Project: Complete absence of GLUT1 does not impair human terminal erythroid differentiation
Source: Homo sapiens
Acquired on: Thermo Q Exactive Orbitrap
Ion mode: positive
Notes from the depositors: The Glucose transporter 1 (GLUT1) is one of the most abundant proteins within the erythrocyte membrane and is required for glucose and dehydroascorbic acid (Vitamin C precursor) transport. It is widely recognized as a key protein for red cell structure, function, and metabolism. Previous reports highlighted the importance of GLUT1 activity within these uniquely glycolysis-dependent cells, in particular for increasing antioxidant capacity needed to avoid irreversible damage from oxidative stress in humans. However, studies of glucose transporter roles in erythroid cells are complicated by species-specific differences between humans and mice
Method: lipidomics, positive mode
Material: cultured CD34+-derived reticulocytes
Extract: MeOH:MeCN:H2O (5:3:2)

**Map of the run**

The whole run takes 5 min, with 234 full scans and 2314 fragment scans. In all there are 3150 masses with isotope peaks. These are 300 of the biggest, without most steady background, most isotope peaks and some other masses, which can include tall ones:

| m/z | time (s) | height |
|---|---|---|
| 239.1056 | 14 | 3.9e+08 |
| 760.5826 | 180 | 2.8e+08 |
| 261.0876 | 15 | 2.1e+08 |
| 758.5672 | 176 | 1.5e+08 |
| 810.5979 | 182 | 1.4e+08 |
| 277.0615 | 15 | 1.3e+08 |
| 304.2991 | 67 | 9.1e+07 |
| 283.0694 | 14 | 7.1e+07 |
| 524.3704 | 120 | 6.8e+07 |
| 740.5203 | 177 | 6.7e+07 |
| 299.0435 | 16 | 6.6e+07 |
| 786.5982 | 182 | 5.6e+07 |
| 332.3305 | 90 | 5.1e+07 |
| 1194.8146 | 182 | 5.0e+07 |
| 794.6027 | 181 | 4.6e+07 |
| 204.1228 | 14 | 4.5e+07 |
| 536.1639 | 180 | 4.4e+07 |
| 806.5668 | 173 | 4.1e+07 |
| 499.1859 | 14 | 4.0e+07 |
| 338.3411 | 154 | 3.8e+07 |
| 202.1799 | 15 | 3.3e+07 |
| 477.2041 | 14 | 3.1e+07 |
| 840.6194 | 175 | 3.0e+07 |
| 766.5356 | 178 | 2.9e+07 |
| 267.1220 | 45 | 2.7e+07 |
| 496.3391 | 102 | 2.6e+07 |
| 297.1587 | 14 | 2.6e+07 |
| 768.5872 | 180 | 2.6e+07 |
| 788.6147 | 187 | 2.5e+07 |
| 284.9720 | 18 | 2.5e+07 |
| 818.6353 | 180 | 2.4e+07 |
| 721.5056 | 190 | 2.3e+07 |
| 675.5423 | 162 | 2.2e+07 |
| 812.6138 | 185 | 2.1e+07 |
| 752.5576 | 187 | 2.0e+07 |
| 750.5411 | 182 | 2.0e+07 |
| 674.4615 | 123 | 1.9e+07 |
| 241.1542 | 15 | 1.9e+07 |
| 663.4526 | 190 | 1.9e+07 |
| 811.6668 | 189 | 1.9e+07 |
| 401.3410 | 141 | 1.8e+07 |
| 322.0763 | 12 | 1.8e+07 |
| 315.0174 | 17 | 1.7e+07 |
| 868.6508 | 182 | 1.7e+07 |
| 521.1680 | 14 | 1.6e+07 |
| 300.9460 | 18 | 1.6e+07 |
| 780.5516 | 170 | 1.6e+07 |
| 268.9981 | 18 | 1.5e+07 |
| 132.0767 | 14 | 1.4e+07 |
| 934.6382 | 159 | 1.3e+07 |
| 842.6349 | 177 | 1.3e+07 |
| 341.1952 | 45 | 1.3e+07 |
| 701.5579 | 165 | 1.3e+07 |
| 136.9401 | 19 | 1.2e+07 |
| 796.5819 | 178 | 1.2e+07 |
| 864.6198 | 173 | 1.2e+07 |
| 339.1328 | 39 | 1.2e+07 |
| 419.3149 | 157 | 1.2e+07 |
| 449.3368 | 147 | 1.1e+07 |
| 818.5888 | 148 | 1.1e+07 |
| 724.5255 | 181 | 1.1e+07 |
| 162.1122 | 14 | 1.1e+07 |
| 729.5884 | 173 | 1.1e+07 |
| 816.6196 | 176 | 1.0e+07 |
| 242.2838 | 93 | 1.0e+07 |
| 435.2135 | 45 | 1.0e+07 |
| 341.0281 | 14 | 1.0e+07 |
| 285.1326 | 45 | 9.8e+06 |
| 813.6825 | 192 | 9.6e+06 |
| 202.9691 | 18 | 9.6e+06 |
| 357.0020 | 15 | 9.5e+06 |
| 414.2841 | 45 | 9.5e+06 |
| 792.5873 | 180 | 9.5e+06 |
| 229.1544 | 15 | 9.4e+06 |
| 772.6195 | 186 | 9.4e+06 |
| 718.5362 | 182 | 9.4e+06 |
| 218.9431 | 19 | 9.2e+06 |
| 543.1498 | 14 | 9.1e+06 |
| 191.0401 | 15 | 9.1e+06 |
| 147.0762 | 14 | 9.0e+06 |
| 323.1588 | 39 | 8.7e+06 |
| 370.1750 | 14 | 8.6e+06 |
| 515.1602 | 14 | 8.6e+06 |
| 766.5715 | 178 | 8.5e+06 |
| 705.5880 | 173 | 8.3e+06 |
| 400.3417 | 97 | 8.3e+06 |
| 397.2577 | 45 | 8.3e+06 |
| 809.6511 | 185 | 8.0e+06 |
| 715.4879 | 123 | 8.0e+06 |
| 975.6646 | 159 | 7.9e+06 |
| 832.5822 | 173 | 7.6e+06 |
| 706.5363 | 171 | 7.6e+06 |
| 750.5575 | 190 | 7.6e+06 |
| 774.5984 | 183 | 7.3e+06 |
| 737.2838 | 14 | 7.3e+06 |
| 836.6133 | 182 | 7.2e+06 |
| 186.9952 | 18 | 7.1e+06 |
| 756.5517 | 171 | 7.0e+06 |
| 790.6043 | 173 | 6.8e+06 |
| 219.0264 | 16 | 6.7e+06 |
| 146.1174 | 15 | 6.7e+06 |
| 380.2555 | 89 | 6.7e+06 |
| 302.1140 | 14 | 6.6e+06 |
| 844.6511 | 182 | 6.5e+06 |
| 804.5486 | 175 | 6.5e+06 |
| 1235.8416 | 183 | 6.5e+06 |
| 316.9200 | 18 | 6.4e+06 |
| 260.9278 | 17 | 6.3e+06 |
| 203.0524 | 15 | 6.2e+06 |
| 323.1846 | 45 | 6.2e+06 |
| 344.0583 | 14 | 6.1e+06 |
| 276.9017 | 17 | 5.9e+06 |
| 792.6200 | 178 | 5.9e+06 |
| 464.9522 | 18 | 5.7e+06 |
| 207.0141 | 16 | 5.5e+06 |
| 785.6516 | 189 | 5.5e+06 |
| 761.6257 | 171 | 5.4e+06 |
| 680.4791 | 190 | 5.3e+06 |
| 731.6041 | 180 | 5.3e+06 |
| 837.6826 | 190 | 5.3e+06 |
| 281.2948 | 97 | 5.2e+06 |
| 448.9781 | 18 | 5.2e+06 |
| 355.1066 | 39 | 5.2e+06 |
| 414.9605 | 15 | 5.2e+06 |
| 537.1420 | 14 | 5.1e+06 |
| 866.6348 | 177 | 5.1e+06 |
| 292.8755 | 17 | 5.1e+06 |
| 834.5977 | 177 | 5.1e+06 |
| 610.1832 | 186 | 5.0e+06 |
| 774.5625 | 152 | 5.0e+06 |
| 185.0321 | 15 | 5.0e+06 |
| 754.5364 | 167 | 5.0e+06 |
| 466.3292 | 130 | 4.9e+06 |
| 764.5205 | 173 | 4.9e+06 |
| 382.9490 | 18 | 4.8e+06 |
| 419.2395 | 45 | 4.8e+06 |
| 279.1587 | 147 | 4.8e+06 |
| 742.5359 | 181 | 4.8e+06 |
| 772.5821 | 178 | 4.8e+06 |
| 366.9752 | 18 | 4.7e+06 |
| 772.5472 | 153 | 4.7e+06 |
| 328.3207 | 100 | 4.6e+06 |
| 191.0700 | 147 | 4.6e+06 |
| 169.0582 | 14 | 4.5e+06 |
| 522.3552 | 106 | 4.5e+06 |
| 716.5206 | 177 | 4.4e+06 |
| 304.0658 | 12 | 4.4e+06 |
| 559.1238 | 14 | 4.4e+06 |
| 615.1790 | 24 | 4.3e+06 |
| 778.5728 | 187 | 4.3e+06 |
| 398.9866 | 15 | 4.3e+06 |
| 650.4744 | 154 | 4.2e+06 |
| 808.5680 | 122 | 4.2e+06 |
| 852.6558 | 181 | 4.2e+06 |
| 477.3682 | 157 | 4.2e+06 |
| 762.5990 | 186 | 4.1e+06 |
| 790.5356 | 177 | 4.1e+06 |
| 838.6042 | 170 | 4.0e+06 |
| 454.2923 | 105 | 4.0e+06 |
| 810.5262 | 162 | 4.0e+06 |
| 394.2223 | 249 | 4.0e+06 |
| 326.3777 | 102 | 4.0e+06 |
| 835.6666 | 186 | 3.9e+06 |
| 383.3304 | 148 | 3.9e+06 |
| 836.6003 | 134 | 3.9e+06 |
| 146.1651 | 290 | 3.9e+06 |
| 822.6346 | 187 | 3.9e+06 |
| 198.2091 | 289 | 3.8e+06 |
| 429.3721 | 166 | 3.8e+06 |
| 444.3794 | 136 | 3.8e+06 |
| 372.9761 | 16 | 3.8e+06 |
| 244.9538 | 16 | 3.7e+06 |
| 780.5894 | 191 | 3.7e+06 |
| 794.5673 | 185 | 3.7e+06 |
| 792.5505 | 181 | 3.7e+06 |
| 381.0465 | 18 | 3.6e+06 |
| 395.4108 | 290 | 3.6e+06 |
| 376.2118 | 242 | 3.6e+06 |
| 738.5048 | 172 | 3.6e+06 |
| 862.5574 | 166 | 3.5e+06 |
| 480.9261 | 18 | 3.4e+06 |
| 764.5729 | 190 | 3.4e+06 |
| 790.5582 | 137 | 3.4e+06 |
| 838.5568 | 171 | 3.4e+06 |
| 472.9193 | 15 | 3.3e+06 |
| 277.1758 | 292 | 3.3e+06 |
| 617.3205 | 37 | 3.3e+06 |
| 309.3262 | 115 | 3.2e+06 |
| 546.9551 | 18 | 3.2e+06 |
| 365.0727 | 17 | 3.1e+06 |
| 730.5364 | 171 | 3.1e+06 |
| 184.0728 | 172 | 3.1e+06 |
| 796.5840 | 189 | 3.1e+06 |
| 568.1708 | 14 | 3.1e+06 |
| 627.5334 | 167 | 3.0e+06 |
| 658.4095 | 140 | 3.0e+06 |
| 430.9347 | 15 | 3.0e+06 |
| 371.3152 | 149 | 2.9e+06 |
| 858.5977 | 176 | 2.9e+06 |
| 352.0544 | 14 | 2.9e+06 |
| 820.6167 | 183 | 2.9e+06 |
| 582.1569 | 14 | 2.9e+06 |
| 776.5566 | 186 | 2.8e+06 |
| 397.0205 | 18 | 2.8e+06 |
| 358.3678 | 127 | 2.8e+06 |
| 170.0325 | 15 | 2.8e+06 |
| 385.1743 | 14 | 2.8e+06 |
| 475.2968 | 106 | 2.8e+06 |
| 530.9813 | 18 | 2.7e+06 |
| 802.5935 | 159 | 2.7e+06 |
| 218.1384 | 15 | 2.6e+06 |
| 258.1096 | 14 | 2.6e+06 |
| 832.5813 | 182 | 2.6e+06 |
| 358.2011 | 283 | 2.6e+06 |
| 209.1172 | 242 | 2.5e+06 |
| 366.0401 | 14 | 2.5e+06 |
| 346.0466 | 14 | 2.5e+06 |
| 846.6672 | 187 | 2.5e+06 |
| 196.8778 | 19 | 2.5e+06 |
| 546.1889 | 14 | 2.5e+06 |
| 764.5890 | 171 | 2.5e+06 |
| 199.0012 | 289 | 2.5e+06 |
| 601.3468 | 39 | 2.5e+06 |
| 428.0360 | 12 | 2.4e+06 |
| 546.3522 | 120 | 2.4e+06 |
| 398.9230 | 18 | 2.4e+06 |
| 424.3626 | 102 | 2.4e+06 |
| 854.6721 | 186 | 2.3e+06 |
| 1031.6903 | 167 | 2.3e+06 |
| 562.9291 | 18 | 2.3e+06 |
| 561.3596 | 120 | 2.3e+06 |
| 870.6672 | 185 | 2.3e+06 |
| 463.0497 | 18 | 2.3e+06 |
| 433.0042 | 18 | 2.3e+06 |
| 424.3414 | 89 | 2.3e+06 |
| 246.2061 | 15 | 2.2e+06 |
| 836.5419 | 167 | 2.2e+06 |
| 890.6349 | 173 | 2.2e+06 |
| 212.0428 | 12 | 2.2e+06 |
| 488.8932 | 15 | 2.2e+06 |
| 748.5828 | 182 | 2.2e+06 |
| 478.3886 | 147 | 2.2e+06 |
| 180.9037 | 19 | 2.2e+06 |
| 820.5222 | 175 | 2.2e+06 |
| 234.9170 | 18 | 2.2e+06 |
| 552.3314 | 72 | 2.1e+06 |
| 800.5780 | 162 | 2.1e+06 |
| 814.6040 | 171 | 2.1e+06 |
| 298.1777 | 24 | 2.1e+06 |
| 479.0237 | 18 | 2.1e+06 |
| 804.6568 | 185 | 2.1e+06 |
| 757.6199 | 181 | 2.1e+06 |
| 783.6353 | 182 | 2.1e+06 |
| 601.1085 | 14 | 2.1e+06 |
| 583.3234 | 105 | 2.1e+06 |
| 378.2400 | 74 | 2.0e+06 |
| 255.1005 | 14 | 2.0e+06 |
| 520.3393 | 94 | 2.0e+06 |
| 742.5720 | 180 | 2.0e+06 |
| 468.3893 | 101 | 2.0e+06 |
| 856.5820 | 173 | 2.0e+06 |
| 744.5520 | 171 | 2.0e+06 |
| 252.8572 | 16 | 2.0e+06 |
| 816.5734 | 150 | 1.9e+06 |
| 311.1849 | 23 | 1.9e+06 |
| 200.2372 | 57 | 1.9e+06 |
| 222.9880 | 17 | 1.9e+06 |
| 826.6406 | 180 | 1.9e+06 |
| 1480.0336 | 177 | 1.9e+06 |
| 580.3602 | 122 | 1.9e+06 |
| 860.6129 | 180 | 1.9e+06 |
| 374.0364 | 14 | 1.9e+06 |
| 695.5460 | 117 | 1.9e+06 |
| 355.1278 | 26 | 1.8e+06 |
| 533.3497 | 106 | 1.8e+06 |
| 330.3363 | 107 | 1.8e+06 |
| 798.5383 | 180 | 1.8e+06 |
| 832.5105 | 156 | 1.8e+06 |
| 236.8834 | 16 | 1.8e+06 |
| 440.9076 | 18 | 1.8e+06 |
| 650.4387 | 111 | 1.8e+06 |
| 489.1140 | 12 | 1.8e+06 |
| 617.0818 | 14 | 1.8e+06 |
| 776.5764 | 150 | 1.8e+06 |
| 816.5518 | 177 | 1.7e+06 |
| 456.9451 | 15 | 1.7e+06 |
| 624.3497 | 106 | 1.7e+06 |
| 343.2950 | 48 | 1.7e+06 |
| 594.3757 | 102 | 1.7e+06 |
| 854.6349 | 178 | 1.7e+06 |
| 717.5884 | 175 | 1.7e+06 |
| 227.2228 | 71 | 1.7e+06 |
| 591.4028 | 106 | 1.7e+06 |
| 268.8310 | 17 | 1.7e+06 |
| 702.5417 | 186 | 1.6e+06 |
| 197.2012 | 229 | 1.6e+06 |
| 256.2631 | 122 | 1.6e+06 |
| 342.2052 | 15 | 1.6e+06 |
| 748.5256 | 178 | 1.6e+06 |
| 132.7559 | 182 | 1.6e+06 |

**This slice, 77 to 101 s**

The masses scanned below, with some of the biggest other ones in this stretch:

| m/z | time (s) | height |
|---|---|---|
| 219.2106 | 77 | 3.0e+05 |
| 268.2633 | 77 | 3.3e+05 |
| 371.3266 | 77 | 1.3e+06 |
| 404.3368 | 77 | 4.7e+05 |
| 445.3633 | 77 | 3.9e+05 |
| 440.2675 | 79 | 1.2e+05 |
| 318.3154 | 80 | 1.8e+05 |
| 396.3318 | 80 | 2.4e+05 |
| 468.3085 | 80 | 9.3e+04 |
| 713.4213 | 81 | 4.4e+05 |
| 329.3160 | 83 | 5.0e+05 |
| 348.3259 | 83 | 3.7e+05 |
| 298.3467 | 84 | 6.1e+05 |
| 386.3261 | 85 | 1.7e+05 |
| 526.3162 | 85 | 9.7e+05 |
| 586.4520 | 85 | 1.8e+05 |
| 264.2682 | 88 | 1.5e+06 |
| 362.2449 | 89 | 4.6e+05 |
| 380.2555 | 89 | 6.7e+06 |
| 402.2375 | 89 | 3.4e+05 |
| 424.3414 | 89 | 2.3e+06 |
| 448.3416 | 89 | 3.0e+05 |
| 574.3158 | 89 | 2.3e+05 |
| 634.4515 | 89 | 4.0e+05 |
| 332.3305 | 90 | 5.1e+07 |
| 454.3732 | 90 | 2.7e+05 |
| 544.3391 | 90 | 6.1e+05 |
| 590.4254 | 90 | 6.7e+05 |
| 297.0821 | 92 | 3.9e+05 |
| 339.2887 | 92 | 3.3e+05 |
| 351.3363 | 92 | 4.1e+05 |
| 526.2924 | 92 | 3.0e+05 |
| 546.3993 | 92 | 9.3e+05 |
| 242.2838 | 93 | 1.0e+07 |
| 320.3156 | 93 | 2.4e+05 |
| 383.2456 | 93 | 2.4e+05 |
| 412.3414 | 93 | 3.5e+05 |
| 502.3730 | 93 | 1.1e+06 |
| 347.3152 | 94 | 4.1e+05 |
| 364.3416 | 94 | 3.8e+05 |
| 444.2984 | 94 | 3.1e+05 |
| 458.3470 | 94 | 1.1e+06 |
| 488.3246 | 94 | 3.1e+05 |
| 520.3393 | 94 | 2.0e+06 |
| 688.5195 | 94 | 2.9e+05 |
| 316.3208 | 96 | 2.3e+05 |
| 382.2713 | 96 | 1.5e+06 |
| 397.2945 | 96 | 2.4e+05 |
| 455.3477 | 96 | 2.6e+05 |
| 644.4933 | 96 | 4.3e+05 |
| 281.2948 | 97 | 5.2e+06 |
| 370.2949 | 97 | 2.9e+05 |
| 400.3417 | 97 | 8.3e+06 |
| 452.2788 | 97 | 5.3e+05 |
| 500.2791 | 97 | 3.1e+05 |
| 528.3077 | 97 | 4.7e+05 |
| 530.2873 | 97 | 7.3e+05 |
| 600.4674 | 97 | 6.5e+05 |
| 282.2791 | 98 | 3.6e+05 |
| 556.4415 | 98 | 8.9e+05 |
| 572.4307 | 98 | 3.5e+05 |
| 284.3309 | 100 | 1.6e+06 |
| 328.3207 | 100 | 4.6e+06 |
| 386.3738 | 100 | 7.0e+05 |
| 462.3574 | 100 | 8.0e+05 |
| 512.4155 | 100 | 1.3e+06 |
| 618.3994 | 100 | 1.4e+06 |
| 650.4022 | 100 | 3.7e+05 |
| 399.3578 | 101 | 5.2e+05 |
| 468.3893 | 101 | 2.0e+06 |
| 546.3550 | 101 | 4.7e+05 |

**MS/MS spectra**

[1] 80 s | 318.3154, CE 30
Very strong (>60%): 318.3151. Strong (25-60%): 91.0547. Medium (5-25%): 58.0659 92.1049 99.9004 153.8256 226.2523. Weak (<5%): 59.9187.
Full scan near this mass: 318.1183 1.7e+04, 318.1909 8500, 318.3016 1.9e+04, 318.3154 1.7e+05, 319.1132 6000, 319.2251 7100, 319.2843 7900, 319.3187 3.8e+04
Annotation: Tentative composition C22H40N+. This spectrum alone may not be enough to confirm it.

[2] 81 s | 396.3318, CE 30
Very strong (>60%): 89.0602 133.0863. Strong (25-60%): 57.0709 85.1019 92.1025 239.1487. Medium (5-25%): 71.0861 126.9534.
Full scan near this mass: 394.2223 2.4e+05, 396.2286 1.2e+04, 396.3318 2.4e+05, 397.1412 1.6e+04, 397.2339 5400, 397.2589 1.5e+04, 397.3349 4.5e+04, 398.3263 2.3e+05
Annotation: Likely formula C20H42O6 ([M+NH4]+, ion C20H46NO6+). (p = 0.94). Class: Organooxygen compounds.
Chance of each structure for C20H42O6 [M+NH4]+:
2-[2-[2-[2-(2-decoxyethoxy)ethoxy]ethoxy]ethoxy]ethanol, CCCCCCCCCCOCCOCCOCCOCCOCCO (0.52)
CCCCC(C)CCCCOCCOCCOCCOCCOCCO (0.06)
CCCCCCC(C)CCOCCOCCOCCOCCOCCO (0.05)
CC(C)CCCCCCCOCCOCCOCCOCCOCCO (0.04)
CCCCCC(C)CCCOCCOCCOCCOCCOCCO (0.04)
none of these (0.29)
Fragment ions:
239.1487: C10H23O6+
133.0863: C6H13O3+
89.0602: C4H9O2+
85.1019: C6H13+
71.0861: C5H11+
57.0709: C4H9+

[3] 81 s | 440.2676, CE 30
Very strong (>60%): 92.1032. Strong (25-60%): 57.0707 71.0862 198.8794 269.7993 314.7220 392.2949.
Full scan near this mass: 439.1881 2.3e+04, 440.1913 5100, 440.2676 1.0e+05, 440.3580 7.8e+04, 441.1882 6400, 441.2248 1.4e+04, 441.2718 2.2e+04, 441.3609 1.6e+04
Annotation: Composition C20H42NO7S+; not identified further. A better scan would help confirm this. Much of the strong signal is not assigned to this ion.

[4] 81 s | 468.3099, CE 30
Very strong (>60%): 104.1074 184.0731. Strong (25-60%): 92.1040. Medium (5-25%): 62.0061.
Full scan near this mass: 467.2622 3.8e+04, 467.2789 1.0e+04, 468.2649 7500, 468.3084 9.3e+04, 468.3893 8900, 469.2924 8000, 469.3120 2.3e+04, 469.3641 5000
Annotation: Tentative composition C22H47NO7P+. (p = 0.52).
Fragment ions:
184.0731: C5H15NO4P+
104.1074: C5H14NO+

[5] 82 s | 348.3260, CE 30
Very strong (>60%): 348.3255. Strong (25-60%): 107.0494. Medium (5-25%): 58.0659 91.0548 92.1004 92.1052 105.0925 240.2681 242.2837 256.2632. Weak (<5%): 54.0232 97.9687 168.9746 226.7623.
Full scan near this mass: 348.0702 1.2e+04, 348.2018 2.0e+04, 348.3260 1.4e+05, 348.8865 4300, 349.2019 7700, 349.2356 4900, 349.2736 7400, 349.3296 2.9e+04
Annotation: Composition C23H42NO+; not identified further. (p = 0.99).
Chance of each structure for C23H42NO [M]+:
CCCCCCCCCCCCCC[N+](C)(C)Cc1cccc(O)c1 (in silico) (0.08)
CCCCCCCCCCCCCC[N+](C)(C)C(O)c1ccccc1 (in silico) (0.04)
none of these (0.88)
Fragment ions:
348.3255: C23H42NO+ precursor
256.2632: C16H34NO+
107.0494: C7H7O+
91.0548: C7H7+
58.0659: C3H8N+

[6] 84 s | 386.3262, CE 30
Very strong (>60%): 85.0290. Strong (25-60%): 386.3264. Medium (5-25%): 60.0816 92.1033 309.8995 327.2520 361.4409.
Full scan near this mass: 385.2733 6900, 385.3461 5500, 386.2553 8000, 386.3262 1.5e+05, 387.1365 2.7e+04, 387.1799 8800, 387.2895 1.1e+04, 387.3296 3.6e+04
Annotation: CAR 15:0, C22H43NO4, [M+H]+; acylcarnitine by its class-specific fragments.
Fragment ions:
386.3264: C22H44NO4+ precursor
85.0290: C4H5O2+
60.0816: C3H10N+

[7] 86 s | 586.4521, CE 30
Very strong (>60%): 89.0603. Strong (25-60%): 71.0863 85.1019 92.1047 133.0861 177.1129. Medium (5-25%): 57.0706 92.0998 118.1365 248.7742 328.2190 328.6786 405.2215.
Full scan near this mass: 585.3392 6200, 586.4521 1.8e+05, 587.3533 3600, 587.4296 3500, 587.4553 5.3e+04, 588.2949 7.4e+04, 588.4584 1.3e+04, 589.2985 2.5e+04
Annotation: Likely formula C29H60O10 ([M+NH4]+, ion C29H64NO10+). (p = 0.94). Class: Organooxygen compounds.
Chance of each structure for C29H60O10 [M+NH4]+:
CCCCCCCCCCCOCCOCCOCCOCCOCCOCCOCCOCCOCCO (0.52)
none of these (0.48)
Fragment ions:
177.1129: C8H17O4+
133.0861: C6H13O3+
89.0603: C4H9O2+
85.1019: C6H13+
71.0863: C5H11+
57.0706: C4H9+

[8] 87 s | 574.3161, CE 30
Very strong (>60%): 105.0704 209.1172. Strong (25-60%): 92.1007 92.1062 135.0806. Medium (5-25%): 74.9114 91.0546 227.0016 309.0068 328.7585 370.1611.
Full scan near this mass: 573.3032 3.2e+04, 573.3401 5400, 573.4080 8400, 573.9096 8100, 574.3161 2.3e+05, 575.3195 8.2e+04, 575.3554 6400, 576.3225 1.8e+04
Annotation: Tentative composition C35H44NO6+. This spectrum alone may not be enough to confirm it. (p = 0.69).
Chance of each structure for C35H40O6 [M+NH4]+:
CC(C)(c1ccc(OCC(O)COCc2ccccc2)cc1)c1ccc(OCC(O)COCc2ccccc2)cc1 (0.44)
none of these (0.56)
Fragment ions:
209.1172: C12H17O3+
135.0806: C9H11O+
105.0704: C8H9+
91.0546: C7H7+

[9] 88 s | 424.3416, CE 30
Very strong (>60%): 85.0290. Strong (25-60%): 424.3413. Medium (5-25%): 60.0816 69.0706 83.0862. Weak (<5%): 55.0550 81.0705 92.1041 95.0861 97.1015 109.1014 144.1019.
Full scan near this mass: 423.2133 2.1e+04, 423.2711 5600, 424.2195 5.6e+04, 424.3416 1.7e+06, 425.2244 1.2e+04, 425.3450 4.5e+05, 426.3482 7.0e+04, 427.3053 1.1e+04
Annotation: Composition C25H46NO4+; not identified further. (p = 1.00). Class: Fatty Acyls.
Fragment ions:
424.3413: C25H46NO4+ precursor
144.1019: C7H14NO2+
97.1015: C7H13+
85.0290: C4H5O2+
83.0862: C6H11+
69.0706: C5H9+
60.0816: C3H10N+

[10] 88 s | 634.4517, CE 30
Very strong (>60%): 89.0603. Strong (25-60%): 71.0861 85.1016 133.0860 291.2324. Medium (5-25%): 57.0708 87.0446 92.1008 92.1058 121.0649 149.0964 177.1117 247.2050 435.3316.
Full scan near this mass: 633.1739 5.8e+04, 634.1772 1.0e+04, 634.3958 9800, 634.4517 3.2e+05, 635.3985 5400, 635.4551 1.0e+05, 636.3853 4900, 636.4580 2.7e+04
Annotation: C33H60O10, [M+NH4]+: Nonoxynol-9 or an isomer (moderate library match). CCCCCCCCCc1ccc(OCCOCCOCCOCCOCCOCCOCCOCCOCCO)cc1. Class: Phenol ethers.
Fragment ions:
291.2324: C19H31O2+
177.1117: C8H17O4+
149.0964: C10H13O+
133.0860: C6H13O3+
121.0649: C8H9O+
89.0603: C4H9O2+
87.0446: C4H7O2+
85.1016: C6H13+
71.0861: C5H11+
57.0708: C4H9+

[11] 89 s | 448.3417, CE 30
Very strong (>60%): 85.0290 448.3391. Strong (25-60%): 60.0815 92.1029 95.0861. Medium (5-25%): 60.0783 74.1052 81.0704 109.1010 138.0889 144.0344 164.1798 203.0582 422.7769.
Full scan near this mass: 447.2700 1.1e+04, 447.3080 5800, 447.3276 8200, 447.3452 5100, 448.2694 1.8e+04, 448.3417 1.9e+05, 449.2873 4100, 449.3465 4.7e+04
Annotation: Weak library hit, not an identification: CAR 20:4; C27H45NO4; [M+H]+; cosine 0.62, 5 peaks. Tentative formulas, best first: C27H46NO4+, score 0.85. If right, neutral C27H45NO4, [M+H]+. Under C27H46NO4+: assigned ions: 109.1010 C8H13+, 95.0861 C7H11+, 85.0290 C4H5O2+, 81.0704 C6H9+, 60.0815 C3H10N+.

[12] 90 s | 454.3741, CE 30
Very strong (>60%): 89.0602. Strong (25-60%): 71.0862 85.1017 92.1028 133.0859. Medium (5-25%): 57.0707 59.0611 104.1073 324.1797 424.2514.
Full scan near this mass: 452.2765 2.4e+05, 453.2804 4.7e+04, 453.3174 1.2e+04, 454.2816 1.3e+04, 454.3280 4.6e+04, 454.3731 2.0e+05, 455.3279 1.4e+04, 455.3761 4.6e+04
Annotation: Composition C23H52NO7+; not identified further. (p = 1.00). Class: Organooxygen compounds.
Fragment ions:
133.0859: C6H13O3+
89.0602: C4H9O2+
85.1017: C6H13+
71.0862: C5H11+
57.0707: C4H9+

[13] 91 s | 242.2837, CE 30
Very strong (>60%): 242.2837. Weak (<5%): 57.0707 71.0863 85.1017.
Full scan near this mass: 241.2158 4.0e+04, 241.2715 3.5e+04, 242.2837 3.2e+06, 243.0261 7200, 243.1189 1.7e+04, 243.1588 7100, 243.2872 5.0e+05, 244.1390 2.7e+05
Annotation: Composition C16H36N+; not identified further. (p = 1.00). Class: Organonitrogen compounds.
Fragment ions:
242.2837: C16H36N+ precursor
85.1017: C6H13+
71.0863: C5H11+
57.0707: C4H9+

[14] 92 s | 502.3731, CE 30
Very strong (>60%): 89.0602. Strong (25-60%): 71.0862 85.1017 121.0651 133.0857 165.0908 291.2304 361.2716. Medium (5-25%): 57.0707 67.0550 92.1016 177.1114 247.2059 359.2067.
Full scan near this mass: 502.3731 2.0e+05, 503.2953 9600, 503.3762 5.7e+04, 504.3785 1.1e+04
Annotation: [M+NH4]+ of C27H48O7; a weak lead is CCCCCCCCCc1ccc(OCCOCCOCCOCCOCCOCCO)cc1 or something close to it. (p = 0.52). Class: Phenol ethers.
Chance of each structure for C27H48O7 [M+NH4]+:
CCCCCCCCCc1ccc(OCCOCCOCCOCCOCCOCCO)cc1 (0.41)
CCCCCCC(C)(C)c1ccc(OCCOCCOCCOCCOCCOCCO)cc1 (0.15)
CCCCCCCCCc1ccccc1OCCOCCOCCOCCOCCOCCO (0.05)
none of these (0.39)
Fragment ions:
359.2067: C18H31O7+
247.2059: C17H27O+
165.0908: C10H13O2+
121.0651: C8H9O+
85.1017: C6H13+
71.0862: C5H11+
67.0550: C5H7+
57.0707: C4H9+

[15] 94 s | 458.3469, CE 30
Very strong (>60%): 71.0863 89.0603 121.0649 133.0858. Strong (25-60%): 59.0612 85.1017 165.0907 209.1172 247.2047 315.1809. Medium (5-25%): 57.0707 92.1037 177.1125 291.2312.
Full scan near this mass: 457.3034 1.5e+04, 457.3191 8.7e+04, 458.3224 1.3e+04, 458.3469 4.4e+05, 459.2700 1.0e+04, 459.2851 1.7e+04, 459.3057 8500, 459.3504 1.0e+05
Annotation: [M+NH4]+ of C25H44O6; a weak lead is CCCCCCCCCc1ccc(OCCOCCOCCOCCOCCO)cc1 or something close to it. (p = 0.51). Class: Benzene and substituted derivatives.
Chance of each structure for C25H44O6 [M+NH4]+:
CCCCCCCCCc1ccc(OCCOCCOCCOCCOCCO)cc1 (0.17)
CCCCCCC(C)(C)c1ccc(OCCOCCOCCOCCOCCO)cc1 (0.13)
none of these (0.70)
Fragment ions:
315.1809: C16H27O6+
209.1172: C12H17O3+
165.0907: C10H13O2+
121.0649: C8H9O+
85.1017: C6H13+
71.0863: C5H11+
57.0707: C4H9+

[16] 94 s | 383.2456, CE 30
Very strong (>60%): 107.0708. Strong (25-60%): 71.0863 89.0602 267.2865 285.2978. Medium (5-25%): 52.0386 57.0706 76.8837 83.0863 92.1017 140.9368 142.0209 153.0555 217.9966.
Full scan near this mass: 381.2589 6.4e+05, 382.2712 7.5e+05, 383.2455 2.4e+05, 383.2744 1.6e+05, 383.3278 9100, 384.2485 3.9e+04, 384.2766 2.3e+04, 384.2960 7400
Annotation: [M+H]+ of C18H38O6S; a weak lead is 2-(2-tetradecoxyethoxy)ethyl hydrogen sulfate, CCCCCCCCCCCCCCOCCOCCOS(=O)(=O)O or something close to it. (p = 0.60). Class: Organic sulfuric acids and derivatives. A better scan would help confirm this.
Fragment ions:
153.0555: C8H9O3+
107.0708: C4H11O3+
89.0602: C4H9O2+
83.0863: C6H11+
71.0863: C5H11+
57.0706: C4H9+

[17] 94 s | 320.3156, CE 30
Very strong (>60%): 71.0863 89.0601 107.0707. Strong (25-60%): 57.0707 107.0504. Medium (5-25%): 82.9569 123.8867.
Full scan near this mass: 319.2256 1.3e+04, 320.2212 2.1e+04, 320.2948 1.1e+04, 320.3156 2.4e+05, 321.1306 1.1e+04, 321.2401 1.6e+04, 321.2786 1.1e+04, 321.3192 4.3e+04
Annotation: Likely formula C18H38O3 ([M+NH4]+, ion C18H42NO3+). (p = 0.90).
Chance of each structure for C18H38O3 [M+NH4]+:
2-(2-tetradecoxyethoxy)ethanol, CCCCCCCCCCCCCCOCCOCCO (0.50)
none of these (0.50)
Fragment ions:
107.0707: C4H11O3+
71.0863: C5H11+
57.0707: C4H9+

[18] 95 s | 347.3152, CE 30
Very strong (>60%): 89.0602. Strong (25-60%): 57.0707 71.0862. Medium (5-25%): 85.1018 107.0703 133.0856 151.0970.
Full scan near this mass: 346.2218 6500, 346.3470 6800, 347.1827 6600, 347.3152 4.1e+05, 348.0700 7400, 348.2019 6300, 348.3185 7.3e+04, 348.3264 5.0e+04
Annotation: Composition C20H43O4+; not identified further. (p = 1.00). Class: Organooxygen compounds. May be an in-source fragment.
Fragment ions:
151.0970: C6H15O4+
107.0703: C4H11O3+
85.1018: C6H13+
71.0862: C5H11+
57.0707: C4H9+

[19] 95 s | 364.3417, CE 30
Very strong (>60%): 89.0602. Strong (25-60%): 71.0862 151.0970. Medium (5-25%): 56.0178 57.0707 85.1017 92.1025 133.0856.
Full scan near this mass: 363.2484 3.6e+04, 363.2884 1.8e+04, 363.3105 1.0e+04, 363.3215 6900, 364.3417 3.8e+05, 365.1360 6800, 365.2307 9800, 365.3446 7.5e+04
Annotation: Likely formula C20H42O4 ([M+NH4]+, ion C20H46NO4+). (p = 0.93). Class: Organooxygen compounds.
Chance of each structure for C20H42O4 [M+NH4]+:
2-[2-(2-tetradecoxyethoxy)ethoxy]ethanol, CCCCCCCCCCCCCCOCCOCCOCCO (0.54)
none of these (0.46)
Fragment ions:
151.0970: C6H15O4+
85.1017: C6H13+
71.0862: C5H11+
57.0707: C4H9+

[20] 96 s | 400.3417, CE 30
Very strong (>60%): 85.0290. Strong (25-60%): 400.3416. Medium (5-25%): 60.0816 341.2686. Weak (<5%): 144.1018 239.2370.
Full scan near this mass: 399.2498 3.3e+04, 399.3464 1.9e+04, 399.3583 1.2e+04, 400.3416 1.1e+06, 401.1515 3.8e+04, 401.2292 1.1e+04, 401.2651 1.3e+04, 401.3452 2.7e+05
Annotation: Composition C23H46NO4+; not identified further. (p = 1.00). Class: Fatty Acyls.
Fragment ions:
400.3416: C23H46NO4+ precursor
341.2686: C20H37O4+
85.0290: C4H5O2+
60.0816: C3H10N+

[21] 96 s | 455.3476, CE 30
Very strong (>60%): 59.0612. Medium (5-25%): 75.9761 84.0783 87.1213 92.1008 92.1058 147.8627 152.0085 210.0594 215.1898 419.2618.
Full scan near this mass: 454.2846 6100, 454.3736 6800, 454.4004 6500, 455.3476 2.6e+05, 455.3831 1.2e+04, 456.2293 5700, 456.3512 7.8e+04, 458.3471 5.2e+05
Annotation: Tentative formulas, best first: C25H47N2O5+, score 0.16. Low-mass fragments fit 59.0612 C2H7N2+.

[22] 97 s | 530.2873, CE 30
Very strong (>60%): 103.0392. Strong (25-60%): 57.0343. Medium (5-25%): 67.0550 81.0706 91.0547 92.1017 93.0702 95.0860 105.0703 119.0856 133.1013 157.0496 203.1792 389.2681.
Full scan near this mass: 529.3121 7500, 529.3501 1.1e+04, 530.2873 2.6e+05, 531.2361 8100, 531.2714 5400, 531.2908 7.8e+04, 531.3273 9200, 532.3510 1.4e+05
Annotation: Composition C26H45NO8P+; not identified further. (p = 0.92). Class: Glycerophospholipids.
Fragment ions:
389.2681: C24H37O4+
203.1792: C15H23+
157.0496: C7H9O4+
133.1013: C10H13+
119.0856: C9H11+
105.0703: C8H9+
103.0392: C4H7O3+
95.0860: C7H11+
93.0702: C7H9+
91.0547: C7H7+
81.0706: C6H9+
67.0550: C5H7+
57.0343: C3H5O+

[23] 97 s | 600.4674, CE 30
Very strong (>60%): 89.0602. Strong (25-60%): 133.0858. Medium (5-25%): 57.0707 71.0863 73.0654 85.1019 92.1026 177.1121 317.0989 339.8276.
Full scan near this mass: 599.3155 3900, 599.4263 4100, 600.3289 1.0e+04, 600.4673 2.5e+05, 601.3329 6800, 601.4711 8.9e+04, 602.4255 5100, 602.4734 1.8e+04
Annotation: Polidocanol, C30H62O10, [M+NH4]+, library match (level 2). SMILES CCCCCCCCCCCCOCCOCCOCCOCCOCCOCCOCCOCCOCCO Chain isomers are possible. Belongs to Organic oxygen compounds > Organooxygen compounds.
Fragment ions:
177.1121: C8H17O4+
133.0858: C6H13O3+
89.0602: C4H9O2+
85.1019: C6H13+
73.0654: C4H9O+
71.0863: C5H11+
57.0707: C4H9+

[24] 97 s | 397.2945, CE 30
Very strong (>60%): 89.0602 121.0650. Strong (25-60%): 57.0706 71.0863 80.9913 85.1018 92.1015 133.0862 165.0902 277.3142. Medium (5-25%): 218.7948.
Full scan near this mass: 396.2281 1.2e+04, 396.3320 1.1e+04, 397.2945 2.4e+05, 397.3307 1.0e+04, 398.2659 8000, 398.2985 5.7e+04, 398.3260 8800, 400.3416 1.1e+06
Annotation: Likely formula C23H40O5 ([M+H]+, ion C23H41O5+). (p = 0.94).
Chance of each structure for C23H40O5 [M+H]+:
CCCCCCC(C)(C)c1ccc(OCCOCCOCCOCCO)cc1 (0.17)
nonoxynol 4, CCCCCCCCCc1ccc(OCCOCCOCCOCCO)cc1 (0.15)
none of these (0.68)
Fragment ions:
121.0650: C8H9O+
85.1018: C6H13+
71.0863: C5H11+
57.0706: C4H9+

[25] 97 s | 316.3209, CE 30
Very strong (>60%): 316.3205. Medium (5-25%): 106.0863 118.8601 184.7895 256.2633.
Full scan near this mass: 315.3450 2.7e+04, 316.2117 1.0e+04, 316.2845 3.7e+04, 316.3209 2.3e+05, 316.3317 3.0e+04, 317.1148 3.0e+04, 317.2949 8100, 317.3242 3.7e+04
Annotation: Composition C19H42NO2+; not identified further. (p = 1.00).
Fragment ions:
316.3205: C19H42NO2+ precursor
256.2633: C16H34NO+
106.0863: C4H12NO2+

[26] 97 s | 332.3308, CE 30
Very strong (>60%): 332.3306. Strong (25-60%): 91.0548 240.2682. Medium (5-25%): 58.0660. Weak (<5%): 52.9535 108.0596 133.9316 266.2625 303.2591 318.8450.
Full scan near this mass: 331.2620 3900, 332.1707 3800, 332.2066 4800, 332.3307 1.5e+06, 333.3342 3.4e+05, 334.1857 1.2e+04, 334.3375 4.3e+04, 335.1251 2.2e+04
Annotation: [M]+ of C23H42N: Benzyl-dimethyl-tetradecylammonium, CCCCCCCCCCCCCC[N+](C)(C)Cc1ccccc1, or an isomer much like it. (p = 0.96). Class: Benzene and substituted derivatives.
Fragment ions:
332.3306: C23H42N+ precursor
240.2682: C16H34N+
91.0548: C7H7+
58.0660: C3H8N+

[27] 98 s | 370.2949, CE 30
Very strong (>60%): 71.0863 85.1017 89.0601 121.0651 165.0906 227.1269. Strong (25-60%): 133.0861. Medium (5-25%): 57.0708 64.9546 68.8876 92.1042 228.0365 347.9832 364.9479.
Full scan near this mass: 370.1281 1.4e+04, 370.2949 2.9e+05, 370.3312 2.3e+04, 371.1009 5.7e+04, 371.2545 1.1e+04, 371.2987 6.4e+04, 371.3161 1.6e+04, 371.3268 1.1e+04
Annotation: Likely formula C21H36O4 ([M+NH4]+, ion C21H40NO4+). (p = 0.95). Class: Phenol ethers.
Fragment ions:
165.0906: C10H13O2+
121.0651: C8H9O+
85.1017: C6H13+
71.0863: C5H11+
57.0708: C4H9+

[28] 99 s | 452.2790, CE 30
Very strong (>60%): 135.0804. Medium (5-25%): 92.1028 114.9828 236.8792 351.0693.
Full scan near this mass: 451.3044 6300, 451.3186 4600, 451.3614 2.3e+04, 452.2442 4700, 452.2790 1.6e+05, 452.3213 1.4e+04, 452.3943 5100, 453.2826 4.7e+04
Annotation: Tentative composition C28H38NO4+. (p = 0.73).
Fragment ions:
135.0804: C9H11O+

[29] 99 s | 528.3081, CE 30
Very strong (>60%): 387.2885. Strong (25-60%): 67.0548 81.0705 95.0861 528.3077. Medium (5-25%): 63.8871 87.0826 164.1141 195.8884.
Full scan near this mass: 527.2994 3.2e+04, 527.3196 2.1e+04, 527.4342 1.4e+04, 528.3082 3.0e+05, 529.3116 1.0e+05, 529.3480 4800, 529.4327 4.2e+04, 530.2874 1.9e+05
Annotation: Level 3: LPE 22:5 | C27H46NO7P | [M+H]+.
Fragment ions:
528.3077: C27H47NO7P+ precursor
95.0861: C7H11+
81.0705: C6H9+
67.0548: C5H7+

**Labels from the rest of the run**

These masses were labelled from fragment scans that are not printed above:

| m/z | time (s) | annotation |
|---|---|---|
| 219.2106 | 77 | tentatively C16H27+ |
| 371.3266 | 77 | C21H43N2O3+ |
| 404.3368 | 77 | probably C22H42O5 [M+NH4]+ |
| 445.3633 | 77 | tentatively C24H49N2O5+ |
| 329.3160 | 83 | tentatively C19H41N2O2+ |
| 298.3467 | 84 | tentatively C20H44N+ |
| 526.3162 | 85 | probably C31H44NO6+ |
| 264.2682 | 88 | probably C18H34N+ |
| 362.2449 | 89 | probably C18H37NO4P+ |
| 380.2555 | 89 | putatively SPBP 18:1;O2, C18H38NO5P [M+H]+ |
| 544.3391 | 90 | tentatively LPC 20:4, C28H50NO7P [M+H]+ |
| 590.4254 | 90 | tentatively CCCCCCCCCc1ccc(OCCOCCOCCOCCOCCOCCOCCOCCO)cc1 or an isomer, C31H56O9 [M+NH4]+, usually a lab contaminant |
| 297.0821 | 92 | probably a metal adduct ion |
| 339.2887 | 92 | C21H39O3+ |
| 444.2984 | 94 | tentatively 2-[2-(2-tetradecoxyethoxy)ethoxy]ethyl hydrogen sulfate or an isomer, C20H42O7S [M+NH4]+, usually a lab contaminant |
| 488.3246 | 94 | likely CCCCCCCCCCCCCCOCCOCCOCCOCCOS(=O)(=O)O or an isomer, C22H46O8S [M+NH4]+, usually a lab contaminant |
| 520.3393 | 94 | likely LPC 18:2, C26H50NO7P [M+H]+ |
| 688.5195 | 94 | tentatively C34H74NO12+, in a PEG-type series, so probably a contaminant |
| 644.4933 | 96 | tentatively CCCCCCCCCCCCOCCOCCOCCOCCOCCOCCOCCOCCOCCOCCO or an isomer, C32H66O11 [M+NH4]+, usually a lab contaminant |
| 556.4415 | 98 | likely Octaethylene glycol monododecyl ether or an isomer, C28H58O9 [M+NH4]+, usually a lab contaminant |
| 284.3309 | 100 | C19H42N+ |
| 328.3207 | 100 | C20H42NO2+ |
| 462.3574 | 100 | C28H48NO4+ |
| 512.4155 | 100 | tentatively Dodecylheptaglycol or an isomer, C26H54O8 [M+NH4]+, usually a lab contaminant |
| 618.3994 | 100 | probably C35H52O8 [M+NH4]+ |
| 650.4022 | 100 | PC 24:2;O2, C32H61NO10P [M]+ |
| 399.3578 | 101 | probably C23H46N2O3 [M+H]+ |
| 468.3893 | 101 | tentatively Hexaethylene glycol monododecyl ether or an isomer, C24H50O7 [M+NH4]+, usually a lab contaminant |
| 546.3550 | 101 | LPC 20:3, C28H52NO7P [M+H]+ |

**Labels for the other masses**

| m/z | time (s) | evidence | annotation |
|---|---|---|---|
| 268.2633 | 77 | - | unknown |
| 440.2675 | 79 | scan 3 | probably C20H42NO7S+ (the spectrum may be mixed) |
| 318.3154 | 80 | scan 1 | tentatively C22H40N+ |
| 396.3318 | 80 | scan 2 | probably C20H42O6 [M+NH4]+ |
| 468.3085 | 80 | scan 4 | tentatively C22H47NO7P+ |
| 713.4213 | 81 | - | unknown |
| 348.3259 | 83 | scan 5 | C23H42NO+ |
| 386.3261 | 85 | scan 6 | CAR 15:0, C22H43NO4 [M+H]+ |
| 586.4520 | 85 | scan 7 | probably C29H60O10 [M+NH4]+ |
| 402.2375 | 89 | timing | probably [M+Na]+ of the molecule that gives 380.2555 (putatively SPBP 18:1;O2) |
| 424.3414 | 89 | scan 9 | C25H46NO4+ |
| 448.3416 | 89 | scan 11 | unknown |
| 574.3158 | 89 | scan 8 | tentatively C35H44NO6+ |
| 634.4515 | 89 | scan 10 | tentatively Nonoxynol-9 or an isomer, C33H60O10 [M+NH4]+, usually a lab contaminant |
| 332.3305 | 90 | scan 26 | Benzyl-dimethyl-tetradecylammonium or an isomer, C23H42N [M]+, usually a lab contaminant |
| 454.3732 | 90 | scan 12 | C23H52NO7+ |
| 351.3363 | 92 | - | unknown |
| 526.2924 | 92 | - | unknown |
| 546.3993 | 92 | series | likely a PEG-type polymer or detergent, one of a series with steps of C2H4O |
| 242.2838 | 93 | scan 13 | C16H36N+ |
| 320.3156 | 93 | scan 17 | probably C18H38O3 [M+NH4]+ |
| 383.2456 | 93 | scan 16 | tentatively 2-(2-tetradecoxyethoxy)ethyl hydrogen sulfate or an isomer, C18H38O6S [M+H]+, usually a lab contaminant |
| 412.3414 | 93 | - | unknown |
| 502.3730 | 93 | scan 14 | tentatively CCCCCCCCCc1ccc(OCCOCCOCCOCCOCCOCCO)cc1 or an isomer, C27H48O7 [M+NH4]+, usually a lab contaminant |
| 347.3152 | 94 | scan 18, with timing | probably [M+H]+ of the molecule that gives 364.3416 (C20H42O4) |
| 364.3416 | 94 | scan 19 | probably C20H42O4 [M+NH4]+ |
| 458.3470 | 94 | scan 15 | tentatively CCCCCCCCCc1ccc(OCCOCCOCCOCCOCCO)cc1 or an isomer, C25H44O6 [M+NH4]+, usually a lab contaminant |
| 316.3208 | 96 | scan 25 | C19H42NO2+ |
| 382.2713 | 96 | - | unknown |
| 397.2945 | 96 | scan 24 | probably C23H40O5 [M+H]+ |
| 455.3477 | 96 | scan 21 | unknown |
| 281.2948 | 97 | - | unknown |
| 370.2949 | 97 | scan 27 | probably C21H36O4 [M+NH4]+, in a PEG-type series, so probably a contaminant |
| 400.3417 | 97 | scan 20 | C23H46NO4+ |
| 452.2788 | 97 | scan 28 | tentatively C28H38NO4+ |
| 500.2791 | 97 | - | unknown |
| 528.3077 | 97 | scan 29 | LPE 22:5, C27H46NO7P [M+H]+ |
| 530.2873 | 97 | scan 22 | C26H45NO8P+ |
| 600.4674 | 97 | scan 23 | putatively Polidocanol or an isomer, C30H62O10 [M+NH4]+, usually a lab contaminant |
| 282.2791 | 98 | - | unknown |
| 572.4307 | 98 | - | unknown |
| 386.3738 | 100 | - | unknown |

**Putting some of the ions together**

- At 89 s, 2 masses probably come from one molecule, putatively SPBP 18:1;O2 (C18H38NO5P): 380.2555 [M+H]+ and 402.2375 [M+Na]+.
- At 94 s, 2 masses probably come from one molecule, C20H42O4: 364.3416 [M+NH4]+ and 347.3152 [M+H]+.